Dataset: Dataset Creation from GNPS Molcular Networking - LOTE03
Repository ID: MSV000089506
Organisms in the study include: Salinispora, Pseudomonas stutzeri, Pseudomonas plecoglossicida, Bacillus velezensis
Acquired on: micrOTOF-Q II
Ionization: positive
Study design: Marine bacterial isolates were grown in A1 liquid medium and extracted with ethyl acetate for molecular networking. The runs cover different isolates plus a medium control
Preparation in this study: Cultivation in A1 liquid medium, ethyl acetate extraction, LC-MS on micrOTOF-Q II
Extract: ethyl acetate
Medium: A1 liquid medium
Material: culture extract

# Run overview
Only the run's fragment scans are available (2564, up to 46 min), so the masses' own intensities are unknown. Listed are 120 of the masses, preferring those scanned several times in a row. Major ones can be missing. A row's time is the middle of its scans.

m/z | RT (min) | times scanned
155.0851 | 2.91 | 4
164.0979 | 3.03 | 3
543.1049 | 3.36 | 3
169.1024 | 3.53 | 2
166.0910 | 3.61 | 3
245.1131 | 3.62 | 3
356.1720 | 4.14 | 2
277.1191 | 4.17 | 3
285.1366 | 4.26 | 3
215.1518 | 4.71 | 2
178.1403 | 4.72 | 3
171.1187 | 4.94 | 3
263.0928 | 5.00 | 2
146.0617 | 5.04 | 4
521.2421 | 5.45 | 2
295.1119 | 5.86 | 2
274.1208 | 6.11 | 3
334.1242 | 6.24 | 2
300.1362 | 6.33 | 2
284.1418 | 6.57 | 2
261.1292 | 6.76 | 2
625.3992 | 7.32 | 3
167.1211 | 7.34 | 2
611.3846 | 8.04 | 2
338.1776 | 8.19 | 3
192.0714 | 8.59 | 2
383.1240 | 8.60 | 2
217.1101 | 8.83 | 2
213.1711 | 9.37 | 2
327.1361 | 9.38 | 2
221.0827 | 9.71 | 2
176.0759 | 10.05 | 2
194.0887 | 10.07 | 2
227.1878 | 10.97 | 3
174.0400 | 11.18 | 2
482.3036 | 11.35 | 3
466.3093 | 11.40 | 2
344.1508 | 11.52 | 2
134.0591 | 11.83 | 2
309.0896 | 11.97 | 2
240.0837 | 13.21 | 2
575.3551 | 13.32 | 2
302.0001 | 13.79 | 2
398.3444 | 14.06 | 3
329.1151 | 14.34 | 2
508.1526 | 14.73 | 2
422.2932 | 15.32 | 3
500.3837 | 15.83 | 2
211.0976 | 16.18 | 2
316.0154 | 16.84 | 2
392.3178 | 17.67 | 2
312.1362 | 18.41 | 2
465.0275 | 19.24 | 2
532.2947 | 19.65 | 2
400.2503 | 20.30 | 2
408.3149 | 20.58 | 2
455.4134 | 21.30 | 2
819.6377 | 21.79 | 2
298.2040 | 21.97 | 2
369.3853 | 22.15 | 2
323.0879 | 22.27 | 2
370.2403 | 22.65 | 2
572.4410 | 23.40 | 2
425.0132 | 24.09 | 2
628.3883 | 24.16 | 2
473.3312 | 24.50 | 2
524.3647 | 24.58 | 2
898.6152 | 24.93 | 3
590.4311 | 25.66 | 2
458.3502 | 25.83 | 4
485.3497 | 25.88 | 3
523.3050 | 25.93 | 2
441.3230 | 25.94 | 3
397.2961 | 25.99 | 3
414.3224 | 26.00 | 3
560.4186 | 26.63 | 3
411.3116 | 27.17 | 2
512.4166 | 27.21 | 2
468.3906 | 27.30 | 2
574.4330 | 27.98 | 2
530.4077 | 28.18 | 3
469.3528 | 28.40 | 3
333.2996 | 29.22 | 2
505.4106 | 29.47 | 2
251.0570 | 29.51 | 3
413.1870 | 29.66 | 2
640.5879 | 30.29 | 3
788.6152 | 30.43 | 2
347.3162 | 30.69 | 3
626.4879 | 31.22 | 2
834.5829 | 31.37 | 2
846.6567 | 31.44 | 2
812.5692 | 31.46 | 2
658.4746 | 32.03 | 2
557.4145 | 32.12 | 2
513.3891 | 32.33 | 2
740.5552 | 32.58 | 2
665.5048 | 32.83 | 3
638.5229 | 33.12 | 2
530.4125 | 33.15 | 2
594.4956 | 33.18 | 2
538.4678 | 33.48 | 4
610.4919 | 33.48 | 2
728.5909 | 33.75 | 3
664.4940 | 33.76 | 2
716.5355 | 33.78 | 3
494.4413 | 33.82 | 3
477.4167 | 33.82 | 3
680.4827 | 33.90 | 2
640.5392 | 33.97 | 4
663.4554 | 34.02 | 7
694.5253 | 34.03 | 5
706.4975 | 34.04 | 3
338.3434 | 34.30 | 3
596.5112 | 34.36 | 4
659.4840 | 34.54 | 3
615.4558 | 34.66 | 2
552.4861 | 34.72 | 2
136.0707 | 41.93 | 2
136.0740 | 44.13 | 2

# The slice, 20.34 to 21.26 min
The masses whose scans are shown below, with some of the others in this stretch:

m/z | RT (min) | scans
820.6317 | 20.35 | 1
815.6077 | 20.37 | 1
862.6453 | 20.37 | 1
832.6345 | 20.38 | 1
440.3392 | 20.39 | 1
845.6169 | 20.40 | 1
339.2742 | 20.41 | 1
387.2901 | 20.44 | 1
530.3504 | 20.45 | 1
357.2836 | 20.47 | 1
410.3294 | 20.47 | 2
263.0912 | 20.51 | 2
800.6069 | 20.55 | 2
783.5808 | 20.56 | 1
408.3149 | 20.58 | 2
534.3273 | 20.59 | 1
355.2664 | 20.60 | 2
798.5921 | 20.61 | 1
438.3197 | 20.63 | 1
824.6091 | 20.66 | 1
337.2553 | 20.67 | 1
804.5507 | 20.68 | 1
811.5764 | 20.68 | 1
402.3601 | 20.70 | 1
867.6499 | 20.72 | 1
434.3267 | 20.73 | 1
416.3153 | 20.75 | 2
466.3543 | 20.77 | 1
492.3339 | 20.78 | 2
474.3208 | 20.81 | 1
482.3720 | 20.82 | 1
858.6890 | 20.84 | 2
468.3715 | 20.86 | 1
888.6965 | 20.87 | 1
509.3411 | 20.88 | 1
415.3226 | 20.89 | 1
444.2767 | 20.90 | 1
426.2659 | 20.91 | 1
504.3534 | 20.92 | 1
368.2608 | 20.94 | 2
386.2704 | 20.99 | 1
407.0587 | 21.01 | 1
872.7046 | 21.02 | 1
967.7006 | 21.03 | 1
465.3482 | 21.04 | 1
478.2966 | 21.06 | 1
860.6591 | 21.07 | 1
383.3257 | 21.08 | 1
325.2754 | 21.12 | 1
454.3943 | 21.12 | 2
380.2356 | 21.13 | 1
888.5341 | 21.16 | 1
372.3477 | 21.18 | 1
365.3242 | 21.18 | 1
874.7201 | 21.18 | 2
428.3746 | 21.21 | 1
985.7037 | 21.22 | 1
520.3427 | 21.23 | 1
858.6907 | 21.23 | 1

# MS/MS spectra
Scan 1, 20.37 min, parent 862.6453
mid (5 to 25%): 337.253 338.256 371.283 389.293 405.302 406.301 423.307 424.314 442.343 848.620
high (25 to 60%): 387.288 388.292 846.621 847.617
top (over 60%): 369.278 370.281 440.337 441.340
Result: Tentatively Cholic Acid, Methyl Ester, COC(=O)CCC(C)C1CCC2C3C(O)CC4CC(O)CCC4(C)C3CC(O)C12C or a related isomer (C25H42O5, [2M+NH4]+). Estimated probability 0.69. Class: Steroids and steroid derivatives. Another ion of the same compound would help confirm this.
Assigned peaks:
337.253: C24H33O+
338.256: C16H36NO6+
369.278: C25H37O2+
387.288: C25H39O3+
405.302: C25H41O4+
440.337: C25H46NO5+

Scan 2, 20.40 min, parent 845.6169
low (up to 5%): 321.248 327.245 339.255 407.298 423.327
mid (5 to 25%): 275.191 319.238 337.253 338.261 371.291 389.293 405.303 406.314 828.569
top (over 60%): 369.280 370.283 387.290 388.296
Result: Comes out with scan 1, and the two masses fit one molecule, C25H42O5, as [2M+NH4]+ there and [2M+H]+ here. That would make the ion C50H85O10+.
Assigned peaks:
337.253: C24H33O+
369.280: C25H37O2+
387.290: C25H39O3+
405.303: C25H41O4+
423.327: C29H43O2+
Candidates for C25H42O5 [2M+H]+, with the chance of each:
0.20 Cholic Acid, Methyl Ester, COC(=O)CCC(C)C1CCC2C3C(O)CC4CC(O)CCC4(C)C3CC(O)C12C
0.04 COC(=O)CCC(C)C1CCC2C3C(O)CC4(O)CC(O)CCC4(C)C3CCC12C
0.76 not listed

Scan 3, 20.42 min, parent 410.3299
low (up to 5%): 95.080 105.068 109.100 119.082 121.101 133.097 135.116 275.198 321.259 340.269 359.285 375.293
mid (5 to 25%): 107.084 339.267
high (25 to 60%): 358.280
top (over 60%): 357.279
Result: Likely ChenoDeoxyCholic acid, CC(CCC(=O)O)C1CCC2C3C(O)CC4CC(O)CCC4(C)C3CCC12C or a close isomer (C24H40O4, [M+NH4]+). Estimated probability 0.81. Class: Steroids and steroid derivatives.
Assigned peaks:
339.267: C24H35O+
357.279: C24H37O2+ (loss of 2 H2O + NH3)

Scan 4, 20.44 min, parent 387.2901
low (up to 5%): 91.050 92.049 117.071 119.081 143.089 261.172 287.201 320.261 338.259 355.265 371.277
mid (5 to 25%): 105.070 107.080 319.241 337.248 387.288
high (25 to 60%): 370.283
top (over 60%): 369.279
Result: Elutes with scan 1, and together they fit one molecule, C25H42O5, as [2M+NH4]+ there and [M+H-2H2O]+ here. The ion is then C25H39O3+.
Assigned peaks:
105.070: C8H9+
319.241: C24H31+
369.279: C25H37O2+ (loss of H2O)
387.288: precursor

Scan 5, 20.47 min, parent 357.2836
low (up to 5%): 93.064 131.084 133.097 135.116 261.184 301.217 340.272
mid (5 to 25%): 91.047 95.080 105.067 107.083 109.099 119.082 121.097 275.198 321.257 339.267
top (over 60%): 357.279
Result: Appears at about the same time as scan 3, and together they fit one molecule, C24H40O4, as [M+NH4]+ there and [M+H-2H2O]+ here. That would make the ion C24H37O2+.

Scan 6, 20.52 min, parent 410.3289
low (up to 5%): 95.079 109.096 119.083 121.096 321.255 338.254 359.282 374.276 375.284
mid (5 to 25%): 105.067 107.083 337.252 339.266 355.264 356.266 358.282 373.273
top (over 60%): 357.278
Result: Likely formula C24H40O4 ([M+NH4]+, ion C24H44NO4+). Estimated probability 0.88. Class: Steroids and steroid derivatives. This scan alone may not settle the call.
Assigned peaks:
339.266: C24H35O+
357.278: C24H37O2+ (loss of 2 H2O + NH3)
Candidates for C24H40O4 [M+NH4]+, with the chance of each:
0.16 Deoxycholic acid, CC(CCC(=O)O)C1CCC2C3CCC4CC(O)CCC4(C)C3CC(O)C12C
0.10 Hyodeoxycholic acid, CC(CCC(=O)O)C1CCC2C3CC(O)C4CC(O)CCC4(C)C3CCC12C
0.07 ChenoDeoxyCholic acid, CC(CCC(=O)O)C1CCC2C3C(O)CC4CC(O)CCC4(C)C3CCC12C
0.06 11beta,12beta-Dihydroxy-5beta-cholan-24-oic Acid, CC(CCC(=O)O)C1CCC2C3CCC4CCCCC4(C)C3C(O)C(O)C12C
0.05 CC(CCC(=O)O)C1CCC2C3CCC4CC(O)CCC4(C)C3C(O)CC12C
0.56 not listed

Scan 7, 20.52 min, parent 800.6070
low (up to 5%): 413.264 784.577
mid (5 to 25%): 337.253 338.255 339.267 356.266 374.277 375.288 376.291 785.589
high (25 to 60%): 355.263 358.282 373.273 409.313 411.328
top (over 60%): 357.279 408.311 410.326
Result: Tentative composition C48H82NO8+. Estimated probability 0.62.
Assigned peaks:
337.253: C24H33O+
338.255: C16H36NO6+
339.267: C24H35O+
355.263: C24H35O2+
357.279: C24H37O2+
373.273: C24H37O3+
375.288: C24H39O3+
408.311: C24H42NO4+
410.326: C24H44NO4+
784.577: C47H78NO8+ (loss of CH4)

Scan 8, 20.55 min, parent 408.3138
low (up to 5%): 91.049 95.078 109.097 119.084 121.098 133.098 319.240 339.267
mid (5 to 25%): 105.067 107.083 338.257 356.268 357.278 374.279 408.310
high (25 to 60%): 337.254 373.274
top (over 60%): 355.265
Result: Likely formula C24H38O4 ([M+NH4]+, ion C24H42NO4+). Estimated probability 0.99. Class: Steroids and steroid derivatives.
Assigned peaks:
337.254: C24H33O+
355.265: C24H35O2+ (loss of 2 H2O + NH3)
373.274: C24H37O3+ (loss of H2O + NH3)
408.310: precursor

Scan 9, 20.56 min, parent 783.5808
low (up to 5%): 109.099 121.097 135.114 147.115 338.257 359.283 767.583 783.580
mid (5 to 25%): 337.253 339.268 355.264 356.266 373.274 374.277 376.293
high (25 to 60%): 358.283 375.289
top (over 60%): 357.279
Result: Tentatively CC(CCC(=O)O)C1CCC2C3C(O)CC4CC(OC(=O)CCC(C)C5CCC6C7C(O)CC8CC(O)CCC8(C)C7CC(O)C56C)CCC4(C)C3CCC12C or a related isomer (C48H78O8, [M+H]+). Estimated probability 0.51.
Assigned peaks:
337.253: C24H33O+
339.268: C24H35O+
355.264: C24H35O2+
357.279: C24H37O2+
373.274: C24H37O3+
375.289: C24H39O3+
783.580: precursor
Candidates for C48H78O8 [M+H]+, with the chance of each:
0.33 CC(CCC(=O)O)C1CCC2C3C(O)CC4CC(OC(=O)CCC(C)C5CCC6C7C(O)CC8CC(O)CCC8(C)C7CC(O)C56C)CCC4(C)C3CCC12C
0.10 CC(CCC(=O)OC1CCC2(C)C(C1)CC(O)C1C2CC(O)C2(C)C(C(C)CCC(=O)O)CCC12)C1CCC2C3CCC4CC(O)CCC4(C)C3CC(O)C12C
0.07 CC(CCC(=O)OC1CCC2(C)C(C1)CC(O)C1C2CC(O)C2(C)C(C(C)CCC(=O)O)CCC12)C1CCC2C3C(O)CC4CC(O)CCC4(C)C3CCC12C
0.50 not listed

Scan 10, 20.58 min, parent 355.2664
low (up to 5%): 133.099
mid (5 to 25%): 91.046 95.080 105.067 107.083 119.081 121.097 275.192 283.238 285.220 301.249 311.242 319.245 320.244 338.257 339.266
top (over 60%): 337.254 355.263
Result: Appears at about the same time as scan 8, and together they fit one molecule, C24H38O4, as [M+NH4]+ there and [M+H-2H2O]+ here. That would make the ion C24H35O2+.

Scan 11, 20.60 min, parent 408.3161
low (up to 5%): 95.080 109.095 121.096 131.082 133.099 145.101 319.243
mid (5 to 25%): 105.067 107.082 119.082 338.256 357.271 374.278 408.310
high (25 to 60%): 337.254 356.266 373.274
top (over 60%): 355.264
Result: [M+NH4]+ of C24H38O4; best candidate, uncertain: 3a,7k-chenodeoxy-cholic-acid, CC(CCC(=O)O)C1CCC2C3C(=O)CC4CC(O)CCC4(C)C3CCC12C. Estimated probability 0.56. Class: Steroids and steroid derivatives. This scan alone may not settle the call.
Assigned peaks:
337.254: C24H33O+
355.264: C24H35O2+ (loss of 2 H2O + NH3)
373.274: C24H37O3+ (loss of H2O + NH3)
408.310: precursor
Candidates for C24H38O4 [M+NH4]+, with the chance of each:
0.56 3a,7k-chenodeoxy-cholic-acid, CC(CCC(=O)O)C1CCC2C3C(=O)CC4CC(O)CCC4(C)C3CCC12C
0.16 12alpha-hydroxy-3-oxo-5beta-cholan-24-oate, CC(CCC(=O)O)C1CCC2C3CCC4CC(=O)CCC4(C)C3CC(O)C12C
0.04 CC(CCC(=O)O)C1CCC2C3CC(=O)C4CC(O)CCC4(C)C3CCC12C
0.24 not listed

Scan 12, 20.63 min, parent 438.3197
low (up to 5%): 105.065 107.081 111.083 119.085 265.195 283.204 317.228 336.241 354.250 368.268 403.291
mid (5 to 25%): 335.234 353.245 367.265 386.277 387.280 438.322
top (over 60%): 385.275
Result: [M+NH4]+ of C25H40O5; best candidate, uncertain: COC(=O)CCC(C)C1CCC2C3C(O)CC4CC(=O)CCC4(C)C3CC(O)C12C. Estimated probability 0.54. Class: Steroids and steroid derivatives.
Assigned peaks:
335.234: C24H31O+
353.245: C24H33O2+
367.265: C25H35O2+
385.275: C25H37O3+ (loss of 2 H2O + NH3)
438.322: precursor
Candidates for C25H40O5 [M+NH4]+, with the chance of each:
0.54 COC(=O)CCC(C)C1CCC2C3C(O)CC4CC(=O)CCC4(C)C3CC(O)C12C
0.46 not listed

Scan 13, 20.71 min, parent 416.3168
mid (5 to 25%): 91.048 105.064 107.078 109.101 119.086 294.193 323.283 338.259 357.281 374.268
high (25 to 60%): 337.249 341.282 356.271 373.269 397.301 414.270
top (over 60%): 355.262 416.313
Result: Tentative composition C26H42NO3+. Estimated probability 0.83.
Assigned peaks:
109.101: C8H13+
119.086: C9H11+
341.282: C24H37O+ (loss of C2H5NO2)
355.262: C24H35O2+ (loss of C2H7NO)
357.281: C24H37O2+ (loss of C2H5NO)
374.268: C23H36NO3+ (loss of C3H6)
416.313: precursor

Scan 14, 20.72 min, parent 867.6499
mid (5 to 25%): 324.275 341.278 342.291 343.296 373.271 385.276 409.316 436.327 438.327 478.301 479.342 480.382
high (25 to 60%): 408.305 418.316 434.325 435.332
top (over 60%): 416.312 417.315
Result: Composition C52H87N2O8+; not identified further. Estimated probability 1.00.
Assigned peaks:
341.278: C19H37N2O3+
343.296: C19H39N2O3+
385.276: C25H37O3+
409.316: C21H45O7+
434.325: C26H44NO4+
435.332: C23H47O7+
436.327: C22H46NO7+
480.382: C32H50NO2+

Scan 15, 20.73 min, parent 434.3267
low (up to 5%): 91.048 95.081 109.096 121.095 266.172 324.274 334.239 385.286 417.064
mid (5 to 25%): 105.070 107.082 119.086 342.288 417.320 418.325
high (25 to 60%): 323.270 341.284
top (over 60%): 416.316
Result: Glycolithocholic acid, CC(CCC(=O)NCC(=O)O)C1CCC2C3CCC4CC(O)CCC4(C)C3CCC12C or a close isomer (C26H43NO4, [M+H]+). Estimated probability 0.93. Class: Steroids and steroid derivatives.
Assigned peaks:
105.070: C8H9+
119.086: C9H11+
341.284: C24H37O+ (loss of C2H7NO3)
416.316: C26H42NO3+ (loss of H2O)
Candidates for C26H43NO4 [M+H]+, with the chance of each:
0.44 Glycolithocholic acid, CC(CCC(=O)NCC(=O)O)C1CCC2C3CCC4CC(O)CCC4(C)C3CCC12C
0.56 not listed

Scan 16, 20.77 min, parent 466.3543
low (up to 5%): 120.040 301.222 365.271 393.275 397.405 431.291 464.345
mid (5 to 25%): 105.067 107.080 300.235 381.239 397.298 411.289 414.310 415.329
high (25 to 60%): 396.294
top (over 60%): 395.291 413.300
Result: Tentative composition C27H48NO5+.

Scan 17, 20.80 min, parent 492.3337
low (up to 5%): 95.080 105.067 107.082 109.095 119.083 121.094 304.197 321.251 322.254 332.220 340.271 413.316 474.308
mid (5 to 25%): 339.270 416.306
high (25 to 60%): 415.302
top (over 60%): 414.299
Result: Likely formula C28H45NO6 ([M+H]+, ion C28H46NO6+). Estimated probability 0.99. Class: Steroids and steroid derivatives.
Assigned peaks:
339.270: C24H35O+ (loss of C4H11NO5)
414.299: C26H40NO3+ (loss of C2H6O3)
Candidates for C28H45NO6 [M+H]+, with the chance of each:
0.09 CC(=O)OC1CCC2(C)C(CCC3C2CC(O)C2(C)C(C(C)CCC(=O)NCC(=O)O)CCC32)C1 (in silico)
0.03 CC(=O)OC1CCC2(C)C(C1)CC(O)C1C2CCC2(C)C(C(C)CCC(=O)NCC(=O)O)CCC12 (in silico)
0.88 not listed

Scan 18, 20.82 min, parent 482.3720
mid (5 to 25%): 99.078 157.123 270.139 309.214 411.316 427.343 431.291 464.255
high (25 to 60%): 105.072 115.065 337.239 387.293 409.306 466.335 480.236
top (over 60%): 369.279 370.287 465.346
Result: Tentative formulas, best first: C30H48N3O2+, score 0.25. Losses from the precursor: NH3 to 465.346.

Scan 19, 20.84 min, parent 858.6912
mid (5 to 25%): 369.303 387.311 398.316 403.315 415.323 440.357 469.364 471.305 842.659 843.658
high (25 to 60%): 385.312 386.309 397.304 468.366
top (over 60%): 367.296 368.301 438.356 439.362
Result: Tentative composition C52H92NO8+. Another ion of the same compound would help confirm this. Estimated probability 0.52.
Assigned peaks:
367.296: C26H39O+
385.312: C26H41O2+
386.309: C25H40NO2+
415.323: C27H43O3+
438.356: C26H48NO4+
469.364: C31H49O3+
471.305: C36H39+
842.659: C51H88NO8+ (loss of CH4)

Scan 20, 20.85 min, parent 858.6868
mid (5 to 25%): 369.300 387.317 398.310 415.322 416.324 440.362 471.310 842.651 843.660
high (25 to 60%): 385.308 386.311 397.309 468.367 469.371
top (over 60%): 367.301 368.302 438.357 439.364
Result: Likely formula C26H44O4 ([2M+NH4]+, ion C52H92NO8+). Another ion of the same compound would help confirm this. Estimated probability 0.76.
Assigned peaks:
367.301: C26H39O+
369.300: C22H41O4+
385.308: C26H41O2+
397.309: C27H41O2+
398.310: C26H40NO2+
415.322: C27H43O3+
438.357: C26H48NO4+
471.310: C29H43O5+
842.651: C51H88NO8+ (loss of CH4)

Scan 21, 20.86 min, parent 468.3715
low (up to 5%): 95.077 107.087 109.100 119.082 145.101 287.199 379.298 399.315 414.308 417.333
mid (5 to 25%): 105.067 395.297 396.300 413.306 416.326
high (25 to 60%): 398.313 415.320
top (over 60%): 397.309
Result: Formula C27H46O5, ion [M+NH4]+. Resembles trihydroxycholestanoic acid (CC(CCCC(C)C1CCC2C3C(O)CC4CC(O)CCC4(C)C3CC(O)C12C)C(=O)O) but not peak for peak; possibly an isomer. (Lipids and lipid-like molecules > Steroids and steroid derivatives).
Assigned peaks:
109.100: C8H13+
145.101: C11H13+
379.298: C27H39O+
397.309: C27H41O2+
415.320: C27H43O3+ (loss of 2 H2O + NH3)

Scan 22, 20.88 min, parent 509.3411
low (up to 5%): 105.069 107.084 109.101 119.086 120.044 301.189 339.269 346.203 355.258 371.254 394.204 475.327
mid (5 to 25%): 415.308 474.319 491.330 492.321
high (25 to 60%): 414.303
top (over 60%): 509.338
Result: Losses from the precursor: H2O to 491.330. Fragments with one fitting formula: 119.086 C9H11+.

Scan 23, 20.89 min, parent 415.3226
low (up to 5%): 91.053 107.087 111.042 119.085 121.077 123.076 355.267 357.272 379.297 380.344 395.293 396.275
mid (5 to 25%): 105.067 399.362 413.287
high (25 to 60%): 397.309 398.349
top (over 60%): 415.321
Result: Elutes with scan 21, and the two masses fit one molecule, C27H46O5, as [M+NH4]+ there and [M+H-2H2O]+ here. So this ion is probably C27H43O3+.
Assigned peaks:
107.087: C8H11+
119.085: C9H11+
355.267: C24H35O2+ (loss of C3H8O)
379.297: C27H39O+ (loss of 2 H2O)
397.309: C27H41O2+ (loss of H2O)
415.321: precursor
Candidates for C27H42O3 [M+H]+, with the chance of each:
0.14 delta7-Dafachronic acid, CC(CCCC(C)C1CCC2C3=CCC4CC(=O)CCC4(C)C3CCC21C)C(=O)O
0.05 14alpha-Hydroxy-5beta-cholest-7-ene-3,6-dione, CC(C)CCCC(C)C1CCC2(O)C3=CC(=O)C4CC(=O)CCC4(C)C3CCC12C
0.81 not listed

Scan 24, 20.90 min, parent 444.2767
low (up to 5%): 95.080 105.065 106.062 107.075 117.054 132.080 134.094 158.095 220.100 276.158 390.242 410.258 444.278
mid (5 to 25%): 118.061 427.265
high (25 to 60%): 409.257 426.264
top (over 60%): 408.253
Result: Losses from the precursor: H2O to 426.264, 2 H2O to 408.253.

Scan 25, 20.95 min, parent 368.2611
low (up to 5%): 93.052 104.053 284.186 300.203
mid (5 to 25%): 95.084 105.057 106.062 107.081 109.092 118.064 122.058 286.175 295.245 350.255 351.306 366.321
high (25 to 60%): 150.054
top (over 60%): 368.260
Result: Tentative composition C24H34NO2+. Another ion of the same compound would help confirm this.

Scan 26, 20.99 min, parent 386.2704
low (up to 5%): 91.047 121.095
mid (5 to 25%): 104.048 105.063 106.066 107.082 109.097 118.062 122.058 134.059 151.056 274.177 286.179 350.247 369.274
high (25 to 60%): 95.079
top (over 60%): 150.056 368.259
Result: Tentative composition C24H36NO3+. Estimated probability 0.84.
Assigned peaks:
104.048: C7H6N+
106.066: C7H8N+
134.059: C8H8NO+
150.056: C8H8NO2+
151.056: C12H7+
286.179: C18H24NO2+ (loss of C6H12O)
350.247: C24H32NO+ (loss of 2 H2O)
368.259: C24H34NO2+ (loss of H2O)

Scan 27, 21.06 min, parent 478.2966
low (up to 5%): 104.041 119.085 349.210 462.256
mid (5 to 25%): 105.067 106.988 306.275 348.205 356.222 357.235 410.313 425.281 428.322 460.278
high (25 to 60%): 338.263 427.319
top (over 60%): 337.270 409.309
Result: [M+H]+ of LPE 18:2, C23H44NO7P (rule-based lipid annotation). Double-bond position and branching are not determined.
Assigned peaks:
119.085: C9H11+

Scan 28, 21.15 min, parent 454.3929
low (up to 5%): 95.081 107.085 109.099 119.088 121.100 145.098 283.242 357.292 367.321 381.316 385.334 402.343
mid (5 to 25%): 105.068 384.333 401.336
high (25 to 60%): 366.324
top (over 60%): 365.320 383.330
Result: Tentative composition C27H52NO4+. Estimated probability 0.68. Class: Steroids and steroid derivatives.
Assigned peaks:
107.085: C8H11+
365.320: C27H41+
367.321: C23H43O3+ (loss of C4H9NO)
383.330: C27H43O+
Candidates for C27H48O4 [M+NH4]+, with the chance of each:
0.08 Cholestane-3,7,12,25-tetrol, CC(CCCC(C)(C)O)C1CCC2C3C(O)CC4CC(O)CCC4(C)C3CC(O)C12C
0.05 5beta-Cholestane-3alpha,7alpha,12alpha,23-tetrol, CC(C)CC(O)CC(C)C1CCC2C3C(O)CC4CC(O)CCC4(C)C3CC(O)C12C
0.04 5beta-cholestane-3alpha,7alpha,12alpha,24-tetrol, CC(C)C(O)CCC(C)C1CCC2C3C(O)CC4CC(O)CCC4(C)C3CC(O)C12C
0.03 5beta-cholestane-3alpha,7alpha,12alpha,26-tetrol, CC(CO)CCCC(C)C1CCC2C3C(O)CC4CC(O)CCC4(C)C3CC(O)C12C
0.80 not listed

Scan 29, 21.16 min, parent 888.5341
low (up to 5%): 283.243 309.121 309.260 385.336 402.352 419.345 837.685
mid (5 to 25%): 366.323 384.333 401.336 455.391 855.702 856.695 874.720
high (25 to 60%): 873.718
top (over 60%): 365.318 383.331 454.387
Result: Tentative composition C45H78NO16+. Estimated probability 0.53.
Assigned peaks:
365.318: C27H41+
383.331: C27H43O+
454.387: C27H52NO4+

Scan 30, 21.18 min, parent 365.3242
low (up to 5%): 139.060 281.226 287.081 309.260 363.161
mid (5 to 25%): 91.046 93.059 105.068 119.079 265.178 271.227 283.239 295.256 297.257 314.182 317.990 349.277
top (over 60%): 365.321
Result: Losses from the precursor: C4H8 to 309.260.

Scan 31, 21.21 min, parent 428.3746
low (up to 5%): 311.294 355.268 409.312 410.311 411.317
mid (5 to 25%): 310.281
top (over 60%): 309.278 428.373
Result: Tentatively CCCCCCCCC=CCCCCCCCC(=O)OCC[N+](C)(CCO)CCO or a related isomer (C25H50NO4, [M]+). Estimated probability 0.59.
Assigned peaks:
309.278: C20H37O2+ (loss of C5H13NO2)
428.373: precursor

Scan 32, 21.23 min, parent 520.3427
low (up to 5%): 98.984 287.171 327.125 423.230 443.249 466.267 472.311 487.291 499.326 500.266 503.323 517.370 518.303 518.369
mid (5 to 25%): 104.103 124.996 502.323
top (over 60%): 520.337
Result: Tentative composition C26H51NO7P+.

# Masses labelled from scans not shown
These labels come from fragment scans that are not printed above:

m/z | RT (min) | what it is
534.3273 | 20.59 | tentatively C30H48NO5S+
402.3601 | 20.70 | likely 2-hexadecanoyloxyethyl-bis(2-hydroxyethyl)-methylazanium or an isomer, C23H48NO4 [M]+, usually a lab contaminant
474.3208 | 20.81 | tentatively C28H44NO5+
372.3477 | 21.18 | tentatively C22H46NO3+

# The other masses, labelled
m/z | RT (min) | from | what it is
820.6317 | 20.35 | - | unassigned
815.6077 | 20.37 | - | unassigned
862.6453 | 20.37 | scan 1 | tentatively Cholic Acid, Methyl Ester or an isomer, C25H42O5 [2M+NH4]+
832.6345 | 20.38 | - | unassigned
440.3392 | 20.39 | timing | probably [M+NH4]+ of the molecule that gives 862.6453 (tentatively Cholic Acid, Methyl Ester or an isomer)
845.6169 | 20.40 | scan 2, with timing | probably [2M+H]+ of the molecule that gives 862.6453 (tentatively Cholic Acid, Methyl Ester or an isomer)
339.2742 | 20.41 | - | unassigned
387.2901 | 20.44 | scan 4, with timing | probably [M+H-2H2O]+ of the molecule that gives 862.6453 (tentatively Cholic Acid, Methyl Ester or an isomer)
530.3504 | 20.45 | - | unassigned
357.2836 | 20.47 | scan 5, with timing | probably [M+H-2H2O]+ of the molecule that gives 410.3294 (likely ChenoDeoxyCholic acid or an isomer)
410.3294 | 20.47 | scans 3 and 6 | likely ChenoDeoxyCholic acid or an isomer, C24H40O4 [M+NH4]+
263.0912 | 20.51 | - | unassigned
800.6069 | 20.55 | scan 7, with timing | probably [M+NH4]+ of the molecule that gives 783.5808 (C48H78O8)
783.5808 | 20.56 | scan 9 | tentatively CC(CCC(=O)O)C1CCC2C3C(O)CC4CC(OC(=O)CCC(C)C5CCC6C7C(O)CC8CC(O)CCC8(C)C7CC(O)C56C)CCC4(C)C3CCC12C or an isomer, C48H78O8 [M+H]+
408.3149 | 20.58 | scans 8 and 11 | tentatively 3a,7k-chenodeoxy-cholic-acid, C24H38O4 [M+NH4]+
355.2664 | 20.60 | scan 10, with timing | probably [M+H-2H2O]+ of the molecule that gives 408.3149 (tentatively 3a,7k-chenodeoxy-cholic-acid)
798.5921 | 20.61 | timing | probably [2M+NH4]+ of the molecule that gives 408.3149 (tentatively 3a,7k-chenodeoxy-cholic-acid)
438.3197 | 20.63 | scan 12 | tentatively COC(=O)CCC(C)C1CCC2C3C(O)CC4CC(=O)CCC4(C)C3CC(O)C12C, C25H40O5 [M+NH4]+
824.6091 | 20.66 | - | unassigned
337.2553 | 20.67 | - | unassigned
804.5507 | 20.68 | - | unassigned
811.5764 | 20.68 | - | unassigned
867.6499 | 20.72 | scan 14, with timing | probably [2M+H]+ of the molecule that gives 434.3267 (Glycolithocholic acid or an isomer)
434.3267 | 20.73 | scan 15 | Glycolithocholic acid or an isomer, C26H43NO4 [M+H]+
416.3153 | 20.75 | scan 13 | tentatively C26H42NO3+
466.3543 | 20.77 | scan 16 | tentatively C27H48NO5+
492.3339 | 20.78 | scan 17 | probably C28H45NO6 [M+H]+
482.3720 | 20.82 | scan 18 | unassigned
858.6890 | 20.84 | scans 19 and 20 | probably C26H44O4 [2M+NH4]+
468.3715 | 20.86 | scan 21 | tentatively trihydroxycholestanoic acid or an isomer, C27H46O5 [M+NH4]+
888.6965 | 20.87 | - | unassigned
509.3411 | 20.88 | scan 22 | unassigned
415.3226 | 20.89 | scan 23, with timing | probably [M+H-2H2O]+ of the molecule that gives 468.3715 (tentatively trihydroxycholestanoic acid or an isomer)
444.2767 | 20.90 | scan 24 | unassigned
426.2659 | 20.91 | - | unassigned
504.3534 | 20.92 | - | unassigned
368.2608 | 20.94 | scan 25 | tentatively C24H34NO2+
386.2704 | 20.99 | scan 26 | tentatively C24H36NO3+
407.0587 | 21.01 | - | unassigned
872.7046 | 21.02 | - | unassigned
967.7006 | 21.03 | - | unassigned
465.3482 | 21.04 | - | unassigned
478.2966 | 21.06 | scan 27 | LPE 18:2, C23H44NO7P [M+H]+
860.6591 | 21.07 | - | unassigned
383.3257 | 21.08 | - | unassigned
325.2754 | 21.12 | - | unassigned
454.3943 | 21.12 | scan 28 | tentatively C27H52NO4+
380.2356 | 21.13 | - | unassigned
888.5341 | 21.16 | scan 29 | tentatively C45H78NO16+
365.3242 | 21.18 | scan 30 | unassigned
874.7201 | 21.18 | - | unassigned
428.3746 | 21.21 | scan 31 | tentatively CCCCCCCCC=CCCCCCCCC(=O)OCC[N+](C)(CCO)CCO or an isomer, C25H50NO4 [M]+, usually a lab contaminant
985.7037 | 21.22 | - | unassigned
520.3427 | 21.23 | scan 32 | tentatively C26H51NO7P+
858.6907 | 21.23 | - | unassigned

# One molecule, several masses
- At 20.37 min, 4 masses probably come from one molecule, tentatively Cholic Acid, Methyl Ester or an isomer (C25H42O5): 862.6453 [2M+NH4]+, 440.3392 [M+NH4]+, 387.2901 [M+H-2H2O]+ and 845.6169 [2M+H]+.
- At 20.47 min, 2 masses probably come from one molecule, likely ChenoDeoxyCholic acid or an isomer (C24H40O4): 410.3294 [M+NH4]+ and 357.2836 [M+H-2H2O]+.
- At 20.56 min, 2 masses probably come from one molecule, tentatively CC(CCC(=O)O)C1CCC2C3C(O)CC4CC(OC(=O)CCC(C)C5CCC6C7C(O)CC8CC(O)CCC8(C)C7CC(O)C56C)CCC4(C)C3CCC12C or an isomer (C48H78O8): 783.5808 [M+H]+ and 800.6069 [M+NH4]+.
- At 20.58 min, 3 masses probably come from one molecule, tentatively 3a,7k-chenodeoxy-cholic-acid (C24H38O4): 408.3149 [M+NH4]+, 355.2664 [M+H-2H2O]+ and 798.5921 [2M+NH4]+.
- At 20.73 min, 2 masses probably come from one molecule, Glycolithocholic acid or an isomer (C26H43NO4): 434.3267 [M+H]+ and 867.6499 [2M+H]+.
- At 20.86 min, 2 masses probably come from one molecule, tentatively trihydroxycholestanoic acid or an isomer (C27H46O5): 468.3715 [M+NH4]+ and 415.3226 [M+H-2H2O]+.